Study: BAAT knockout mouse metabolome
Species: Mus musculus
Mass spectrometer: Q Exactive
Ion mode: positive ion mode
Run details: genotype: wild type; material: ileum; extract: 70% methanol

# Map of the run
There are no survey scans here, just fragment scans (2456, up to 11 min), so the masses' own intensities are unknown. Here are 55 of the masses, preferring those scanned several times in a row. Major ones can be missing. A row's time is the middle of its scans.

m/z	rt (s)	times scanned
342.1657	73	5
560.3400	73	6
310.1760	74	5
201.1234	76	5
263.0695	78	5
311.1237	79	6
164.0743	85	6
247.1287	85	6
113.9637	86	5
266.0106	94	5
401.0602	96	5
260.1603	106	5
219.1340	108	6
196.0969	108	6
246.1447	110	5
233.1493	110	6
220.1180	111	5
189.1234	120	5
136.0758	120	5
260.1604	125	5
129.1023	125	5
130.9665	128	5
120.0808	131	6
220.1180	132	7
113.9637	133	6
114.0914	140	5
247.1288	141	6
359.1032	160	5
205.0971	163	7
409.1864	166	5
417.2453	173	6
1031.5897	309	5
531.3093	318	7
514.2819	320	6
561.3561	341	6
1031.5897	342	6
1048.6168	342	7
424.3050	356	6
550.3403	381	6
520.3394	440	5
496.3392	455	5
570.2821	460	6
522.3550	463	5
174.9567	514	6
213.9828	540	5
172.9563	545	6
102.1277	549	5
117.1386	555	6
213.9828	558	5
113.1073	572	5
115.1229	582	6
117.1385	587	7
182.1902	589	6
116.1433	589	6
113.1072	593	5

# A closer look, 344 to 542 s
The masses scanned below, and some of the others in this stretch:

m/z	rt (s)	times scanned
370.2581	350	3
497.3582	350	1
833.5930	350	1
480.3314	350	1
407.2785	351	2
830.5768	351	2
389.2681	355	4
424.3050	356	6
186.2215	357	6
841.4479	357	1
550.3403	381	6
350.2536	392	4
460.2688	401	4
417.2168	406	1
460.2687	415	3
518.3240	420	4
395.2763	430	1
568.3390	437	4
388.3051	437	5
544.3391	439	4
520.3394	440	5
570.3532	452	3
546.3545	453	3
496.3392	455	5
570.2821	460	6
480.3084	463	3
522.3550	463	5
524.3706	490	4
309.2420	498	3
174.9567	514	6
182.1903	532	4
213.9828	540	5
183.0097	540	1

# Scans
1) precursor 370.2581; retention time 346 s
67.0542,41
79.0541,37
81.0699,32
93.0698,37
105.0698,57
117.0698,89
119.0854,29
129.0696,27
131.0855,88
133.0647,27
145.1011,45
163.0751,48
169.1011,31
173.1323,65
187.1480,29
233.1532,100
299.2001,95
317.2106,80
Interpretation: Ion formula C20H36NO5+; adduct and structure open.
Assigned peaks: 67.0542: C5H7+; 79.0541: C6H7+; 81.0699: C6H9+; 93.0698: C7H9+; 105.0698: C8H9+; 117.0698: C9H9+; 119.0854: C9H11+; 129.0696: C10H9+; 131.0855: C10H11+; 133.0647: C9H9O+; 145.1011: C11H13+; 163.0751: C10H11O2+; 169.1011: C13H13+; 173.1323: C13H17+; 187.1480: C14H19+; 299.2001: C20H27O2+; 317.2106: C20H29O3+ (loss of 2 H2O + NH3)

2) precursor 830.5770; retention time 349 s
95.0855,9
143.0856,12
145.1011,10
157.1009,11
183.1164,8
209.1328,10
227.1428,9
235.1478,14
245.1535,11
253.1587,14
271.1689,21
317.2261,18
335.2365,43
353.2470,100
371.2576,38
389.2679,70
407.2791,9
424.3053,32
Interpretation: [2M+NH4]+ of C24H38O5; probably 3-Dehydrocholic acid, CC(CCC(=O)O)C1CCC2C3C(O)CC4CC(=O)CCC4(C)C3CC(O)C12C or a near isomer. Another ion of the same compound would help confirm this.
Assigned peaks: 95.0855: C7H11+; 143.0856: C11H11+; 145.1011: C11H13+; 157.1009: C12H13+; 183.1164: C14H15+; 209.1328: C16H17+; 227.1428: C16H19O+; 235.1478: C18H19+; 245.1535: C16H21O2+; 253.1587: C18H21O+; 271.1689: C18H23O2+; 317.2261: C24H29+; 335.2365: C24H31O+; 353.2470: C24H33O2+; 371.2576: C24H35O3+; 389.2679: C24H37O4+; 407.2791: C24H39O5+; 424.3053: C24H42NO5+

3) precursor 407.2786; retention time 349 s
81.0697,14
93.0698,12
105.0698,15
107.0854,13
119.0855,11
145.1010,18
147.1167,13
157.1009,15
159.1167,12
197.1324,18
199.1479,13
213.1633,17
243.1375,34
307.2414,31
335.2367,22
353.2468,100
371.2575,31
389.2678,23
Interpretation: Comes out with scan 2, and together they fit one molecule, C24H38O5, as [2M+NH4]+ there and [M+H]+ here. Without that clue: Putatively 3-alpha-7-beta-12-keto (C24H38O5, [M+H]+): C1(=O)CC2C(C(O)CC3CC(O)CCC32C)C2CCC(C(C)CCC(=O)O)C12C.
Assigned peaks: 81.0697: C6H9+; 93.0698: C7H9+; 105.0698: C8H9+; 107.0854: C8H11+; 119.0855: C9H11+; 145.1010: C11H13+; 147.1167: C11H15+; 157.1009: C12H13+; 159.1167: C12H15+; 197.1324: C15H17+; 199.1479: C15H19+; 213.1633: C16H21+ (loss of C8H18O5); 307.2414: C23H31+; 335.2367: C24H31O+; 353.2468: C24H33O2+ (loss of 3 H2O); 371.2575: C24H35O3+ (loss of 2 H2O); 389.2678: C24H37O4+ (loss of H2O)

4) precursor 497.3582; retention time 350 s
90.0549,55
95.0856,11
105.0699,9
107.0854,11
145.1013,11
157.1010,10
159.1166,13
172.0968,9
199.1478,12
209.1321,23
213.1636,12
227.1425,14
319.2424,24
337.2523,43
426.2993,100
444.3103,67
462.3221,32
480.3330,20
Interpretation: [M+NH4]+ of C27H45NO6; a weak lead is CC(CCC(=O)NCCC(=O)O)C1CCC2C3C(O)CC4CC(O)CCC4(C)C3CC(O)C12C or something close to it.
Assigned peaks: 90.0549: C3H8NO2+; 95.0856: C7H11+; 105.0699: C8H9+; 107.0854: C8H11+; 145.1013: C11H13+; 157.1010: C12H13+; 159.1166: C12H15+; 172.0968: C8H14NO3+; 199.1478: C15H19+; 209.1321: C16H17+; 213.1636: C16H21+; 227.1425: C16H19O+; 319.2424: C24H31+; 337.2523: C24H33O+; 426.2993: C27H40NO3+; 444.3103: C27H42NO4+ (loss of 2 H2O + NH3); 462.3221: C27H44NO5+ (loss of H2O + NH3); 480.3330: C27H46NO6+ (loss of NH3)

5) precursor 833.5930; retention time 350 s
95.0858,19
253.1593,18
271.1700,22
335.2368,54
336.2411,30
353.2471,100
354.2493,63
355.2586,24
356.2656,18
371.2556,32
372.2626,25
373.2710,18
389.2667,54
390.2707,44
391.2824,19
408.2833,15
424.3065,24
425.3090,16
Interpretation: Ion formula probably C48H82NO10+. What was isolated is the M+1 isotope of that ion.

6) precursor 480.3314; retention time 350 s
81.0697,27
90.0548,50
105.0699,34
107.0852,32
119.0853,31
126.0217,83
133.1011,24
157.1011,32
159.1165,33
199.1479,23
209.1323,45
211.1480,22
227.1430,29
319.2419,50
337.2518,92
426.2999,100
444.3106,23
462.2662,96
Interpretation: Comes out with scan 4, and the two masses fit one molecule, C27H45NO6, as [M+NH4]+ there and [M+H]+ here. Going by this scan only: [M+H]+ of C27H45NO6; probably Ala-CA, CC(NC(=O)CCC(C)C1CCC2C3C(O)CC4CC(O)CCC4(C)C3CC(O)C12C)C(=O)O or a near isomer.
Assigned peaks: 81.0697: C6H9+; 90.0548: C3H8NO2+; 105.0699: C8H9+; 107.0852: C8H11+; 119.0853: C9H11+; 133.1011: C10H13+; 157.1011: C12H13+; 159.1165: C12H15+; 199.1479: C15H19+; 209.1323: C16H17+; 211.1480: C16H19+; 227.1430: C16H19O+; 319.2419: C24H31+; 337.2518: C24H33O+; 426.2999: C27H40NO3+ (loss of 3 H2O); 444.3106: C27H42NO4+ (loss of 2 H2O)

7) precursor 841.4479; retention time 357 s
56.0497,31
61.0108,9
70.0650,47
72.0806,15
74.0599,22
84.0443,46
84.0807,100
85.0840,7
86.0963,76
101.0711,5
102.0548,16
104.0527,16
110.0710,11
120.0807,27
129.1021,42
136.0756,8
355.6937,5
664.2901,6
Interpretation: By mass alone: 136.0756 C8H10NO+, 129.1021 C6H13N2O+, 120.0807 C8H10N+, 110.0710 C5H8N3+, 102.0548 C4H8NO2+, 101.0711 C4H9N2O+, 86.0963 C5H12N+, 84.0807 C5H10N+, 84.0443 C4H6NO+, 74.0599 C3H8NO+, 72.0806 C4H10N+, 70.0650 C4H8N+, 56.0497 C3H6N+. Possible markers: 120.0807 (phenylalanine immonium), 86.0963 (leucine or isoleucine immonium), 84.0807 (lysine or pipecolate immonium). No confident formula. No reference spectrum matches.

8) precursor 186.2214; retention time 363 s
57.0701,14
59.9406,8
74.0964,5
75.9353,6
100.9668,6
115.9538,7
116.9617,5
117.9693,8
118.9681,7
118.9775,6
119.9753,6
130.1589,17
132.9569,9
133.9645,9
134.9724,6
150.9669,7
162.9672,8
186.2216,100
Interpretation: Ion formula C12H28N+; adduct and structure open.

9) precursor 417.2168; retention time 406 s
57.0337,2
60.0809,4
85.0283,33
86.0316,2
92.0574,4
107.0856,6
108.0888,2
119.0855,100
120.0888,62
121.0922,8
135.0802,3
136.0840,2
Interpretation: Candidate ion formulas, none certain: C26H29N2O3+, score 0.88. The first would be C26H28N2O3 as [M+H]+. Assuming C26H29N2O3+: assigned ions: 119.0855 C9H11+, 107.0856 C8H11+, 85.0283 C4H5O2+, 60.0809 C3H10N+. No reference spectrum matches.

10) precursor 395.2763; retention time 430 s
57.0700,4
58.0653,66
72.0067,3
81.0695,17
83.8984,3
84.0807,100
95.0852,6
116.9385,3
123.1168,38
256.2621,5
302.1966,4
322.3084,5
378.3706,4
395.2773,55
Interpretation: By mass alone: 123.1168 C9H15+, 95.0852 C7H11+, 84.0807 C5H10N+, 81.0695 C6H9+, 58.0653 C3H8N+. Possible markers: 84.0807 (lysine or pipecolate immonium). No confident formula. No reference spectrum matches.

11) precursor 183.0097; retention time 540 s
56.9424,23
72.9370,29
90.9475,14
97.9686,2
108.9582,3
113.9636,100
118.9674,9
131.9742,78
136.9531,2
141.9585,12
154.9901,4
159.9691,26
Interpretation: Likely inorganic or metal-containing ion.

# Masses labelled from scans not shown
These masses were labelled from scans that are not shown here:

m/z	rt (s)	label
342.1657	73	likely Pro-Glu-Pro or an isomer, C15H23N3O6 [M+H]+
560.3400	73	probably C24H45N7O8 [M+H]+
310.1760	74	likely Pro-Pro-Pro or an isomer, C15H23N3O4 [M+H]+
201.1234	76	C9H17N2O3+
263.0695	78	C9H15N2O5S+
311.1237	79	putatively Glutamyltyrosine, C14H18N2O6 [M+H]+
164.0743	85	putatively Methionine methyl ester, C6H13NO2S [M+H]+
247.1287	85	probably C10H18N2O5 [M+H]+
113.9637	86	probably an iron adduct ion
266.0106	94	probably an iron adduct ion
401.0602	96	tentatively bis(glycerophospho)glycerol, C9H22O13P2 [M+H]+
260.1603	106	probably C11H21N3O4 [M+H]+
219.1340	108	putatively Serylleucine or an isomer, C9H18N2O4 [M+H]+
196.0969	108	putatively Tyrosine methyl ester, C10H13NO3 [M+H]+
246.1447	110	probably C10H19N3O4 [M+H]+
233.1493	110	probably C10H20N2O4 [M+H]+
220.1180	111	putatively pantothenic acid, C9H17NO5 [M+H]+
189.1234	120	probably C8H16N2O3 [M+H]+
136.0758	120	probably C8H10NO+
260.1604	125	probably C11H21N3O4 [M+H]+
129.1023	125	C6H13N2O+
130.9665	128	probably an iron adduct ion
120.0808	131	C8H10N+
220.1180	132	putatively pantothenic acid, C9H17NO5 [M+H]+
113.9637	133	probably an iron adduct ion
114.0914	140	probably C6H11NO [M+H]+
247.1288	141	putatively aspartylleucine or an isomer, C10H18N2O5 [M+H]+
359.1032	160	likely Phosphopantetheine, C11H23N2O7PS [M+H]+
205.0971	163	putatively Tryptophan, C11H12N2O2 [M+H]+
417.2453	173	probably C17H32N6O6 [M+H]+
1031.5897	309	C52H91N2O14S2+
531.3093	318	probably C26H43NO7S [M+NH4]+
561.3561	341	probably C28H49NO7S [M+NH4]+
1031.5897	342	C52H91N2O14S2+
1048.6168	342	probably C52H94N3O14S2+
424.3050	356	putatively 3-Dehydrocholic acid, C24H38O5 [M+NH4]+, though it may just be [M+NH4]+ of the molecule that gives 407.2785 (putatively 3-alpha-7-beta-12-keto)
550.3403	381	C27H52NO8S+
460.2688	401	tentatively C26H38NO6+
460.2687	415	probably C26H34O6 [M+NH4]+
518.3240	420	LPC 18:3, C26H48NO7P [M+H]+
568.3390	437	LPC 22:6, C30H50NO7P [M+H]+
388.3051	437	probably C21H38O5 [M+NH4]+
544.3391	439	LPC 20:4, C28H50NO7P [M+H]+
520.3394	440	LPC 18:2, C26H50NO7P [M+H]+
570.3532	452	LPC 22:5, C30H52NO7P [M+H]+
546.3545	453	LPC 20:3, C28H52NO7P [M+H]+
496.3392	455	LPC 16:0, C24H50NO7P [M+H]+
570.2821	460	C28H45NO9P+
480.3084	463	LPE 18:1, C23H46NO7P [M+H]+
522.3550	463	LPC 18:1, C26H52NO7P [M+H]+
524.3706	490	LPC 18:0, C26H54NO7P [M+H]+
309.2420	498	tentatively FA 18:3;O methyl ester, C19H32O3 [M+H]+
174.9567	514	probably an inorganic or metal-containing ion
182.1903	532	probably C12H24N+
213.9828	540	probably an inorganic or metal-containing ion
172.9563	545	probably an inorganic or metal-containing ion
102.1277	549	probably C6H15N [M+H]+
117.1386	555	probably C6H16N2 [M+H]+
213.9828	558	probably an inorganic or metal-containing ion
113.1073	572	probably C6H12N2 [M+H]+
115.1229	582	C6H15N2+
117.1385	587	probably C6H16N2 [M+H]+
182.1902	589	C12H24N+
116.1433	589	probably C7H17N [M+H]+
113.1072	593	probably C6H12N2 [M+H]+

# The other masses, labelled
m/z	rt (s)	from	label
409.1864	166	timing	probably [2M+H]+ of the molecule that gives 205.0971 (putatively Tryptophan)
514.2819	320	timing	probably [M+H]+ of the molecule that gives 531.3093 (C26H43NO7S)
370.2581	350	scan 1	C20H36NO5+
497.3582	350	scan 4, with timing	tentatively CC(CCC(=O)NCCC(=O)O)C1CCC2C3C(O)CC4CC(O)CCC4(C)C3CC(O)C12C or an isomer, C27H45NO6 [M+NH4]+, though it may just be [M+NH4]+ of the molecule that gives 480.3314 (likely Ala-CA or an isomer)
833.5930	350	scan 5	perhaps an isotope peak of C48H82NO10+
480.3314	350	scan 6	likely Ala-CA or an isomer, C27H45NO6 [M+H]+
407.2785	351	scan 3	putatively 3-alpha-7-beta-12-keto, C24H38O5 [M+H]+
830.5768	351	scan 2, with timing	likely 3-Dehydrocholic acid or an isomer, C24H38O5 [2M+NH4]+, though it may just be [2M+NH4]+ of the molecule that gives 407.2785 (putatively 3-alpha-7-beta-12-keto)
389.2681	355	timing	probably [M+H-H2O]+ of the molecule that gives 407.2785 (putatively 3-alpha-7-beta-12-keto)
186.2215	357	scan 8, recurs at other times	probably C12H28N+ (perhaps background, or a peak's tail)
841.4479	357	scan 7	no label
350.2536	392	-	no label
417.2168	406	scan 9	no label
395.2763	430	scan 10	no label
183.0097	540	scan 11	probably an inorganic or metal-containing ion

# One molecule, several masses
- At 163 s, 2 masses probably come from one molecule, putatively Tryptophan (C11H12N2O2): 205.0971 [M+H]+ and 409.1864 [2M+H]+.
- At 318 s, 2 masses probably come from one molecule, C26H43NO7S: 531.3093 [M+NH4]+ and 514.2819 [M+H]+.
- At 351 s, 2 masses probably come from one molecule, putatively 3-alpha-7-beta-12-keto (C24H38O5): 407.2785 [M+H]+ and 389.2681 [M+H-H2O]+.